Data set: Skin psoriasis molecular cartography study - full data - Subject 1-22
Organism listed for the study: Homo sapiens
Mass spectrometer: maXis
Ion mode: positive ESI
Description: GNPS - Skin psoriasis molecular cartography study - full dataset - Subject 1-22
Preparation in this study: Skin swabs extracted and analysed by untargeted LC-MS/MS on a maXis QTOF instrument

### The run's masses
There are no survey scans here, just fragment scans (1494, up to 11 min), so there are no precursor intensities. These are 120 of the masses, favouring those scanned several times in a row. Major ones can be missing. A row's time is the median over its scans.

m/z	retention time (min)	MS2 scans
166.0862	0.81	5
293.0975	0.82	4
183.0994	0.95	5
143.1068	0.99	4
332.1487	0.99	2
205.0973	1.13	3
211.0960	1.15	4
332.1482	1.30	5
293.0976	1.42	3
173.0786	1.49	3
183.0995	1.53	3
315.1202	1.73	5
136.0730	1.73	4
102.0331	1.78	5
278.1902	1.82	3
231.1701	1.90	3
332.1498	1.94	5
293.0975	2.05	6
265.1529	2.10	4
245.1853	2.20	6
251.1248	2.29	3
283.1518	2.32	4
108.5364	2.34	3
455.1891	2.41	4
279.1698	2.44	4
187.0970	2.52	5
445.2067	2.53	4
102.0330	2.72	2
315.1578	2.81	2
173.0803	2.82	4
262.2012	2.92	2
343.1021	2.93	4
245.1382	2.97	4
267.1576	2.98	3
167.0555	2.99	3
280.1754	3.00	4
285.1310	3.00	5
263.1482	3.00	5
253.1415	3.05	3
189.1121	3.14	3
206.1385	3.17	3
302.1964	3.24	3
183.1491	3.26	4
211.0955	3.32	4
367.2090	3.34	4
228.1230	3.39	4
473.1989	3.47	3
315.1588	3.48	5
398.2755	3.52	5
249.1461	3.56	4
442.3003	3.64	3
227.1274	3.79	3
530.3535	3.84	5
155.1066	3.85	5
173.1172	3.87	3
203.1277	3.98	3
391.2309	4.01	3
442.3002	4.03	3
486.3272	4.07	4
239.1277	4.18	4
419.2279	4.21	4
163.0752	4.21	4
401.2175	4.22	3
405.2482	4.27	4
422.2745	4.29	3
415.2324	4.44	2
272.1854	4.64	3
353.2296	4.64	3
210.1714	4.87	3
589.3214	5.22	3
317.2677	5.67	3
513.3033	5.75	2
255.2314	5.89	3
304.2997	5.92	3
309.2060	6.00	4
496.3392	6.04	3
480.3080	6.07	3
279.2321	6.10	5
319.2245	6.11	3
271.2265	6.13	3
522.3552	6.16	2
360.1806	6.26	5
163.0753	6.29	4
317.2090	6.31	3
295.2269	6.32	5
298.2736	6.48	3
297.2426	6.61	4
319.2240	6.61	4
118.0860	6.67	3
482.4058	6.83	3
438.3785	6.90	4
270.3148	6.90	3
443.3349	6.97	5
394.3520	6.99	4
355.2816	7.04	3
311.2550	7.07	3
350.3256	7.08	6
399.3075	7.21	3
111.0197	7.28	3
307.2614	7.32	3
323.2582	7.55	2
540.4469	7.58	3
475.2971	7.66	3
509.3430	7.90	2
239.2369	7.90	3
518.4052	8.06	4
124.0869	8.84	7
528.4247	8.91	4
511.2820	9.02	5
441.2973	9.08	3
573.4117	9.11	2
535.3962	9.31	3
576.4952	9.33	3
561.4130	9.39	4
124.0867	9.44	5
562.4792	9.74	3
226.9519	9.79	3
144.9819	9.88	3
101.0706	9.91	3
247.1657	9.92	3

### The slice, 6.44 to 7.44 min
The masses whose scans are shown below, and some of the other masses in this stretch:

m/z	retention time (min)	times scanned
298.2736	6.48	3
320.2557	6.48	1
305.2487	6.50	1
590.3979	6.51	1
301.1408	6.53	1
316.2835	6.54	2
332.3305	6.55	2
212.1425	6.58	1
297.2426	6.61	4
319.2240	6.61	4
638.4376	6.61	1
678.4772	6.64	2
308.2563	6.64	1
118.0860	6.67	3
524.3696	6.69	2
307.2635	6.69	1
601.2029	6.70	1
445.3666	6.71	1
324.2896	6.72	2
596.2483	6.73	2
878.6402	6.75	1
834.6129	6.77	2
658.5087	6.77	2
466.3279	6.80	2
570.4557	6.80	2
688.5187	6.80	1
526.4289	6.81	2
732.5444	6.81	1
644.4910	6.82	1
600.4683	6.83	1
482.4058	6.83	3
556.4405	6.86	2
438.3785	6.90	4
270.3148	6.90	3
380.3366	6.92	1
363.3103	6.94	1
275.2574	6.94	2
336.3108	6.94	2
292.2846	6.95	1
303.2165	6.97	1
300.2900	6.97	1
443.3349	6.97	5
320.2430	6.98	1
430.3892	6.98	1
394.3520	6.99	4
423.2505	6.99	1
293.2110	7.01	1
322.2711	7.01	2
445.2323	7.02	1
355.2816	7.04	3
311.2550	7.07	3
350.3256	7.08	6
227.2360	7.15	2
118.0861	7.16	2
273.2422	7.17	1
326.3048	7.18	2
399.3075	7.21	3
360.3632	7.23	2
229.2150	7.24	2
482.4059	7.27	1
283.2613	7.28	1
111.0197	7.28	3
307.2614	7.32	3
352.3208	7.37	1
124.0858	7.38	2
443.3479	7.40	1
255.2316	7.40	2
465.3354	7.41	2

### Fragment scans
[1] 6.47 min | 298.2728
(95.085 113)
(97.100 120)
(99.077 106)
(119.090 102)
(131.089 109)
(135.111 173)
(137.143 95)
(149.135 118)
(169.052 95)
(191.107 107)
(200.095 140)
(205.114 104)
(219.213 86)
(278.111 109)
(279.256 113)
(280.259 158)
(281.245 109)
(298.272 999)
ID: Ion formula C18H36NO2+; adduct and structure open.

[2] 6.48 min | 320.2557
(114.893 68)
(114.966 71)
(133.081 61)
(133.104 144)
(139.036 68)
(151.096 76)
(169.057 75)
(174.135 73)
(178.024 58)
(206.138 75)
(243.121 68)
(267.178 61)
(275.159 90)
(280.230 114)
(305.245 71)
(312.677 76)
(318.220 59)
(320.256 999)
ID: Ion formula C18H35NNaO2+; adduct and structure open. Another ion of the same compound would help confirm this.

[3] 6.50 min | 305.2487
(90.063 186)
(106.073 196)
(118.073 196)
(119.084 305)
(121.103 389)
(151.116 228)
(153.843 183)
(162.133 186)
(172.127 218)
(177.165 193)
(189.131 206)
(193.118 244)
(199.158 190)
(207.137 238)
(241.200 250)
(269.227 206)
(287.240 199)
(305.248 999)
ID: Best ion formula, uncertain: C20H33O2+. Some main peaks are unassigned, so the spectrum may be mixed.

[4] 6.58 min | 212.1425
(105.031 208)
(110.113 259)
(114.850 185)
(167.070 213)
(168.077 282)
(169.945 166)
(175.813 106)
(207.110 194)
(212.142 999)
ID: Best ion formula, uncertain: C15H18N+. A better scan would help confirm this. Some main peaks are unassigned, so the spectrum may be mixed.

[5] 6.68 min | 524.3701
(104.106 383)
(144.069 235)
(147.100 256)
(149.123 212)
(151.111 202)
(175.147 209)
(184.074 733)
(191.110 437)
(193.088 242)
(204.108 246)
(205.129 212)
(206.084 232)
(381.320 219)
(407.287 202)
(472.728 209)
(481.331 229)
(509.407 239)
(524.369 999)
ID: [M+H]+ of LPC 18:0, C26H54NO7P (rule-based lipid annotation).
Assigned peaks: 524.369: precursor; 481.331: C24H50O7P+ (loss of C2H5N); 184.074: C5H15NO4P+; 175.147: C13H19+; 151.111: C10H15O+; 147.100: C7H15O3+; 104.106: C5H14NO+

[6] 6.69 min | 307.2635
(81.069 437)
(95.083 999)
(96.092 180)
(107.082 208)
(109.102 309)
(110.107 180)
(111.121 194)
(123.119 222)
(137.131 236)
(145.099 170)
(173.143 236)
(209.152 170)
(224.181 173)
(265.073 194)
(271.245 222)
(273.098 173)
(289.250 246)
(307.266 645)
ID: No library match. No formula scored well. Small ions: 109.102 C8H13+, 81.069 C6H9+.

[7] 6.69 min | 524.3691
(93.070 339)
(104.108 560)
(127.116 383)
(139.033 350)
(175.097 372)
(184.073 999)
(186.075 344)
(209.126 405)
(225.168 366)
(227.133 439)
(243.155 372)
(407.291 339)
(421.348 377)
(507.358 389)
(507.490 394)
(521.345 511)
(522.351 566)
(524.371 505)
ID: Fragments are those of a lysophosphatidylcholine. Mass fits LPC 18:0, C26H54NO7P, as [M+H]+. Branching and the place of the chain on the backbone are not determined.
Assigned peaks: 524.371: precursor; 407.291: C21H44O5P+; 186.075: C8H12NO4+; 184.073: C5H15NO4P+; 175.097: C8H15O4+; 104.108: C5H14NO+; 93.070: C7H9+

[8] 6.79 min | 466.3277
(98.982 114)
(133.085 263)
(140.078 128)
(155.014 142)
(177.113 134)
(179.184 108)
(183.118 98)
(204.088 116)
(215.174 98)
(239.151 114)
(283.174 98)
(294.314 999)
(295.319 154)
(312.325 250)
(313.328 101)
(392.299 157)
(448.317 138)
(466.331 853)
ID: C23H49NO6P+; most likely C23H48NO6P as [M+H]+. No structure assigned. Class: Glycerophospholipids.
Assigned peaks: 466.331: precursor; 448.317: C23H47NO5P+ (loss of H2O); 312.325: C20H42NO+; 294.314: C20H40N+; 239.151: C13H21NO3+•; 183.118: C14H15+

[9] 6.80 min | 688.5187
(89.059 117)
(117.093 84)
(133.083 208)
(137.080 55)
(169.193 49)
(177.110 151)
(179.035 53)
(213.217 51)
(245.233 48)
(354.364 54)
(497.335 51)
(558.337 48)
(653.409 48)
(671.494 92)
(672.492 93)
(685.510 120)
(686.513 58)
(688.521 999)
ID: Best ion formula, uncertain: C34H74NO12+.

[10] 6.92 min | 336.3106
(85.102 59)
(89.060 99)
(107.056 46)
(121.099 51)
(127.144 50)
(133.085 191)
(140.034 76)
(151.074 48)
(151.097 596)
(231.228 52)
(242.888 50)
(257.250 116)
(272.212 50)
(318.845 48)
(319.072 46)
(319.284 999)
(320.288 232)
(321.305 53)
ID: Tentatively Triethylene Glycol Monododecyl Ether, CCCCCCCCCCCCOCCOCCOCCO or a related isomer (C18H38O4, [M+NH4]+). A better scan would help confirm this.
Assigned peaks: 319.284: C18H39O4+ (loss of NH3); 151.097: C6H15O4+; 85.102: C6H13+

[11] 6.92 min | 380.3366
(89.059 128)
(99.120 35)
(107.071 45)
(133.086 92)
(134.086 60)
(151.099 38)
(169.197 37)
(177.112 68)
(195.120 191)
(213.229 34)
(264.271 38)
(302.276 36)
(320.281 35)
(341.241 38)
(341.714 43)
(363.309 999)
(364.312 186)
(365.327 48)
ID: [M+NH4]+ of C20H42O5; probably 3,6,9,12-Tetraoxatetracosan-1-ol, CCCCCCCCCCCCOCCOCCOCCOCCO or a near isomer.
Assigned peaks: 363.309: C20H43O5+ (loss of NH3); 107.071: C4H11O3+

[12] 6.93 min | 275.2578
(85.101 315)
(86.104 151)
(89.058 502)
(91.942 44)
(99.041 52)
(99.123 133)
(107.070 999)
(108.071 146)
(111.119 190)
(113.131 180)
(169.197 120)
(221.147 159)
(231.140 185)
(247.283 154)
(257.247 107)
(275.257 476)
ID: Best ion formula, uncertain: C16H35O3+. A better scan would help confirm this. Some main peaks are unassigned, so the spectrum may be mixed.

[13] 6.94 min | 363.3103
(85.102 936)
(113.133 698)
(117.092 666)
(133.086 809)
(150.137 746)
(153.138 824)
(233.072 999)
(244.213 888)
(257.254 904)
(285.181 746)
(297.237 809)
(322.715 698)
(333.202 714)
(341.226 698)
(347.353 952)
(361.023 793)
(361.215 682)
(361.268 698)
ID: Appears at about the same time as scan 11, and together they fit one molecule, C20H42O5, as [M+NH4]+ there and [M+H]+ here. So this ion is probably C20H43O5+.

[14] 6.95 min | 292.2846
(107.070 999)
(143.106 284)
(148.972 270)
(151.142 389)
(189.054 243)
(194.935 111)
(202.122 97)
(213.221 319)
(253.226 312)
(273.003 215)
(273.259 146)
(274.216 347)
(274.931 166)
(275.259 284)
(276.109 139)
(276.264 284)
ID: Ion formula C16H38NO3+; adduct and structure open. A better scan would help confirm this.

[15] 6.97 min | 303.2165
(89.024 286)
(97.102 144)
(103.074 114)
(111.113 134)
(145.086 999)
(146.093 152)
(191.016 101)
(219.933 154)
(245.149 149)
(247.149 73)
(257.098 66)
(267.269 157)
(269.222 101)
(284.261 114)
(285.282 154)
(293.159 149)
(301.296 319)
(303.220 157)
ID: C16H31O5+; most likely C16H30O5 as [M+H]+. No structure assigned. A better scan would help confirm this.
Assigned peaks: 145.086: C7H13O3+; 103.074: C5H11O2+; 97.102: C7H13+; 89.024: C3H5O3+
Candidates for C16H30O5 [M+H]+, with the chance of each: dibutyl 2-butoxybutanedioate, CCCCOC(=O)CC(OCCCC)C(=O)OCCCC: 0.40; bis(2-methylpropyl) 2-(2-methylpropoxy)butanedioate, CC(C)COC(=O)CC(OCC(C)C)C(=O)OCC(C)C: 0.12; none of these: 0.48

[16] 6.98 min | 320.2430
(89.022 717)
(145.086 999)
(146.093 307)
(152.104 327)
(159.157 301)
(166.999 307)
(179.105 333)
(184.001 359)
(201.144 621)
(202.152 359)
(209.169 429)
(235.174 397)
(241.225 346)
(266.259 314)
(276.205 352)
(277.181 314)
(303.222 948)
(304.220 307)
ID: Comes out with scan 15, and the two masses fit one molecule, C16H30O5, as [M+H]+ there and [M+NH4]+ here. So this ion is probably C16H34NO5+.

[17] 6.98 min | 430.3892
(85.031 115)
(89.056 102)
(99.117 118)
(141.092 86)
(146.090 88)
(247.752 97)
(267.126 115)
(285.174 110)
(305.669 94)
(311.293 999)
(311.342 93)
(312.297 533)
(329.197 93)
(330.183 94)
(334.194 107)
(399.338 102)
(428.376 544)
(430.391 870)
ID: Best ion formula, uncertain: C25H52NO4+.

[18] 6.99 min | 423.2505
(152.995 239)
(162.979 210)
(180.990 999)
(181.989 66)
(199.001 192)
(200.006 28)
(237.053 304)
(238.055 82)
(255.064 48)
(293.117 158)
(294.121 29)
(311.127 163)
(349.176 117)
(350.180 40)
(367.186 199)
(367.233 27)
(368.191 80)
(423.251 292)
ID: [M+H]+ of C20H39O7P, probably dibutyl 2-dibutoxyphosphorylbutanedioate, CCCCOC(=O)CC(C(=O)OCCCC)P(=O)(OCCCC)OCCCC.
Assigned peaks: 423.251: precursor; 367.186: C16H32O7P+ (loss of C4H8); 349.176: C16H30O6P+ (loss of C4H10O); 311.127: C12H24O7P+; 293.117: C12H22O6P+; 255.064: C8H16O7P+; 237.053: C8H14O6P+; 199.001: C4H8O7P+; 180.990: C4H6O6P+; 162.979: C4H4O5P+; 152.995: C3H6O5P+
Candidates for C20H39O7P [M+H]+, with the chance of each: dibutyl 2-dibutoxyphosphorylbutanedioate, CCCCOC(=O)CC(C(=O)OCCCC)P(=O)(OCCCC)OCCCC: 0.75; none of these: 0.25

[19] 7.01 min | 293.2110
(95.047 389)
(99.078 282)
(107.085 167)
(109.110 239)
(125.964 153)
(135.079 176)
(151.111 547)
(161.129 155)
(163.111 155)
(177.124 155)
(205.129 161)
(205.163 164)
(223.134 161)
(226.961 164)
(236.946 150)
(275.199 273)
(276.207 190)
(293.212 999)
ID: C18H29O3+; most likely C18H28O3 as [M+H]+. No structure assigned. Some main peaks are unassigned, so the spectrum may be mixed.

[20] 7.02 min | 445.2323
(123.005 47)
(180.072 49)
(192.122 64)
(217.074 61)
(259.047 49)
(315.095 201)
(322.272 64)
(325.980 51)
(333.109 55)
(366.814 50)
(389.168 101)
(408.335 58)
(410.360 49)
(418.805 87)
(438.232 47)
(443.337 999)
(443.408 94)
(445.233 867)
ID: Comes out with scan 18, and the two masses fit one molecule, C20H39O7P, as [M+H]+ there and [M+Na]+ here. The ion is then C20H39NaO7P+.

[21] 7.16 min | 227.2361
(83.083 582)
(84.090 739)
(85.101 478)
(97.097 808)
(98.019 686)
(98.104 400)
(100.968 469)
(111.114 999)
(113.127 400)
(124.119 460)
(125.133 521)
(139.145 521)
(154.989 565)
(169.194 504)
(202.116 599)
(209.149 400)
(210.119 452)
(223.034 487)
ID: Best ion formula, uncertain: C15H31O+. This spectrum alone may not be enough to confirm it. Some main peaks are unassigned, so the spectrum may be mixed.

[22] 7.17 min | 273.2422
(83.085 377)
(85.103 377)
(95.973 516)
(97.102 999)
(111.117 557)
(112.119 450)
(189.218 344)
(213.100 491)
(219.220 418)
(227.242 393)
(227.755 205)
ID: Tentatively hydroxyhexadecanoate, CCCCCCCCCCCCCCC(O)C(=O)O or a related isomer (C16H32O3, [M+H]+).

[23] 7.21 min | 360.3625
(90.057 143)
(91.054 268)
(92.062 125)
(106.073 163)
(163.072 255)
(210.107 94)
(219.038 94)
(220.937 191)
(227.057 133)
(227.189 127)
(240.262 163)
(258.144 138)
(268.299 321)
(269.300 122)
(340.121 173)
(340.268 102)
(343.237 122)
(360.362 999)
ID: Tentatively Cetalkonium, CCCCCCCCCCCCCCCC[N+](C)(C)Cc1ccccc1 or a related isomer (C25H46N, [M]+).

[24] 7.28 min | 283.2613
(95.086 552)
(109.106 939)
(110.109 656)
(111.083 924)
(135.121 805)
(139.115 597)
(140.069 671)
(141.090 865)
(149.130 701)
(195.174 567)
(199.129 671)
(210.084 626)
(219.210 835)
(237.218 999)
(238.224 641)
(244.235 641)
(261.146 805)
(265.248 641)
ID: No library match. No formula scored well. Precursor loses C2H6O to 237.218. Small ions: 95.086 C7H11+.

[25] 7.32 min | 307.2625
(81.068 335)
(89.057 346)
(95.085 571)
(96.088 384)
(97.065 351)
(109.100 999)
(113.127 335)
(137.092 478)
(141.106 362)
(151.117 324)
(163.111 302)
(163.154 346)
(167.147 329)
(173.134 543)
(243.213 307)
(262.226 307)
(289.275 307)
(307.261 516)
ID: Ion formula C20H35O2+; adduct and structure open. Some main peaks are unassigned, so the spectrum may be mixed.

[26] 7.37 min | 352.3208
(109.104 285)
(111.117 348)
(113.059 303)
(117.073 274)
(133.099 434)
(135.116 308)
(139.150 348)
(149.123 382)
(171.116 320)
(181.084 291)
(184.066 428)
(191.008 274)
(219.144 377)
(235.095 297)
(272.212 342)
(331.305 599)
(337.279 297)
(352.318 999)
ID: Best ion formula, uncertain: C22H42NO2+. Some main peaks are unassigned, so the spectrum may be mixed.

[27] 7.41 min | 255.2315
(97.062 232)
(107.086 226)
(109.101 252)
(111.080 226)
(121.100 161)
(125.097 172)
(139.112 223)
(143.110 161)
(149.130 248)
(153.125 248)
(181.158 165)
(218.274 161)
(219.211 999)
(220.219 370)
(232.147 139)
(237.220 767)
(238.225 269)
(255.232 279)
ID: Ion formula C16H31O2+; adduct and structure open.
Assigned peaks: 255.232: precursor; 237.220: C16H29O+ (loss of H2O); 219.211: C16H27+ (loss of 2 H2O); 181.158: C12H21O+ (loss of C4H10O); 139.112: C9H15O+; 125.097: C8H13O+; 121.100: C9H13+; 111.080: C7H11O+; 109.101: C8H13+; 107.086: C8H11+

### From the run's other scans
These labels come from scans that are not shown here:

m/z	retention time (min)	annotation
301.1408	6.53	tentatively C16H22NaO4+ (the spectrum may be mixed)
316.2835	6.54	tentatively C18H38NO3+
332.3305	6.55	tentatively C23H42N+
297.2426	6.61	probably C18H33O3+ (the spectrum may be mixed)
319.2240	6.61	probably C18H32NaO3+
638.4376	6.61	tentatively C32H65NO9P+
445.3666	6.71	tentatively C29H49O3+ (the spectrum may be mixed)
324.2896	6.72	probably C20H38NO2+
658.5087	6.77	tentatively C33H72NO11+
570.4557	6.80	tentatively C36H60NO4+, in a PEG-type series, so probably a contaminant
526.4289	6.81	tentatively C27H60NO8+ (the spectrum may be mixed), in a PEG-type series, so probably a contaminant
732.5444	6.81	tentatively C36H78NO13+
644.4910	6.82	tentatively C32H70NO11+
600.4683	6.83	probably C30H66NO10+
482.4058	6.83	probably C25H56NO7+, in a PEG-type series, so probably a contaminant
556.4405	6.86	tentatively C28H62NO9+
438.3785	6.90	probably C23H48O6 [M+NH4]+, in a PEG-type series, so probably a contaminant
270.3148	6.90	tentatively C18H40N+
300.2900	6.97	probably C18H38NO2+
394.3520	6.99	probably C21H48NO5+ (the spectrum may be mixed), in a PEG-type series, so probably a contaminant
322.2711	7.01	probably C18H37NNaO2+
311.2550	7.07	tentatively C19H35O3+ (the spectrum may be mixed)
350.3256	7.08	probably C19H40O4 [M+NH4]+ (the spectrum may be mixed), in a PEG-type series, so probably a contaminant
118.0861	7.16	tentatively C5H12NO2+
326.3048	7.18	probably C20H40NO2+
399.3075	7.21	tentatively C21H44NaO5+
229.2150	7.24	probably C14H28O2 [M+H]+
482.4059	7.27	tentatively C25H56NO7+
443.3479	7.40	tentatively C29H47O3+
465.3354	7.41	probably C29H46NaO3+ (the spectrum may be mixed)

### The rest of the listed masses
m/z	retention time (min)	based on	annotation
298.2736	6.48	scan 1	probably C18H36NO2+
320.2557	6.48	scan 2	probably C18H35NNaO2+
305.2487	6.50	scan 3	tentatively C20H33O2+ (the spectrum may be mixed)
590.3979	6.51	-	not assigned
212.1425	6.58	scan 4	tentatively C15H18N+ (the spectrum may be mixed)
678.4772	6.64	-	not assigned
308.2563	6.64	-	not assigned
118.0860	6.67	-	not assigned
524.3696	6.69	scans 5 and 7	LPC 18:0, C26H54NO7P [M+H]+
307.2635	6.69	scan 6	not assigned
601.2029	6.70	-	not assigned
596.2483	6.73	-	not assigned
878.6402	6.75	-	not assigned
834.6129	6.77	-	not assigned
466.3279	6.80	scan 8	probably C23H48NO6P [M+H]+
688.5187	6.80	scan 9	tentatively C34H74NO12+
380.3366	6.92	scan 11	likely 3,6,9,12-Tetraoxatetracosan-1-ol or an isomer, C20H42O5 [M+NH4]+, usually a lab contaminant
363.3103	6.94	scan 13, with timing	probably [M+H]+ of the molecule that gives 380.3366 (likely 3,6,9,12-Tetraoxatetracosan-1-ol or an isomer), usually a lab contaminant
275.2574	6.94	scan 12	tentatively C16H35O3+ (the spectrum may be mixed)
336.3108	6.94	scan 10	tentatively Triethylene Glycol Monododecyl Ether or an isomer, C18H38O4 [M+NH4]+, usually a lab contaminant
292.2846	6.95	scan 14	probably C16H38NO3+
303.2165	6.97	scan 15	probably C16H30O5 [M+H]+
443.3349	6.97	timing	probably [M+Na]+ of the molecule that gives 438.3785 (C23H48O6), in a PEG-type series, so probably a contaminant
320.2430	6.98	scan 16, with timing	probably [M+NH4]+ of the molecule that gives 303.2165 (C16H30O5)
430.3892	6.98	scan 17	tentatively C25H52NO4+
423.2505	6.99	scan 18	likely dibutyl 2-dibutoxyphosphorylbutanedioate, C20H39O7P [M+H]+, usually a lab contaminant
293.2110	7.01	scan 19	probably C18H28O3 [M+H]+ (the spectrum may be mixed)
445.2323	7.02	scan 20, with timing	probably [M+Na]+ of the molecule that gives 423.2505 (likely dibutyl 2-dibutoxyphosphorylbutanedioate), usually a lab contaminant
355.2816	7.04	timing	probably [M+Na]+ of the molecule that gives 350.3256 (C19H40O4), in a PEG-type series, so probably a contaminant
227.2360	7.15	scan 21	tentatively C15H31O+ (the spectrum may be mixed)
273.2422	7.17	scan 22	tentatively hydroxyhexadecanoate or an isomer, C16H32O3 [M+H]+
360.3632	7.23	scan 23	tentatively Cetalkonium or an isomer, C25H46N [M]+, usually a lab contaminant
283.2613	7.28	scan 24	not assigned
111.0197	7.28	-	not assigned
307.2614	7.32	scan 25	probably C20H35O2+ (the spectrum may be mixed)
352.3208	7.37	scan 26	tentatively C22H42NO2+ (the spectrum may be mixed)
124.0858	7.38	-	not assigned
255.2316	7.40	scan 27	C16H31O2+

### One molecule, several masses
- At 6.90 min, 2 masses probably come from one molecule, C23H48O6, in a PEG-type series, so probably a contaminant: 438.3785 [M+NH4]+ and 443.3349 [M+Na]+.
- At 6.92 min, 2 masses probably come from one molecule, likely 3,6,9,12-Tetraoxatetracosan-1-ol or an isomer (C20H42O5), usually a lab contaminant: 380.3366 [M+NH4]+ and 363.3103 [M+H]+.
- At 6.97 min, 2 masses probably come from one molecule, C16H30O5: 303.2165 [M+H]+ and 320.2430 [M+NH4]+.
- At 6.99 min, 2 masses probably come from one molecule, likely dibutyl 2-dibutoxyphosphorylbutanedioate (C20H39O7P), usually a lab contaminant: 423.2505 [M+H]+ and 445.2323 [M+Na]+.
- At 7.08 min, 2 masses probably come from one molecule, C19H40O4, in a PEG-type series, so probably a contaminant: 350.3256 [M+NH4]+ and 355.2816 [M+Na]+.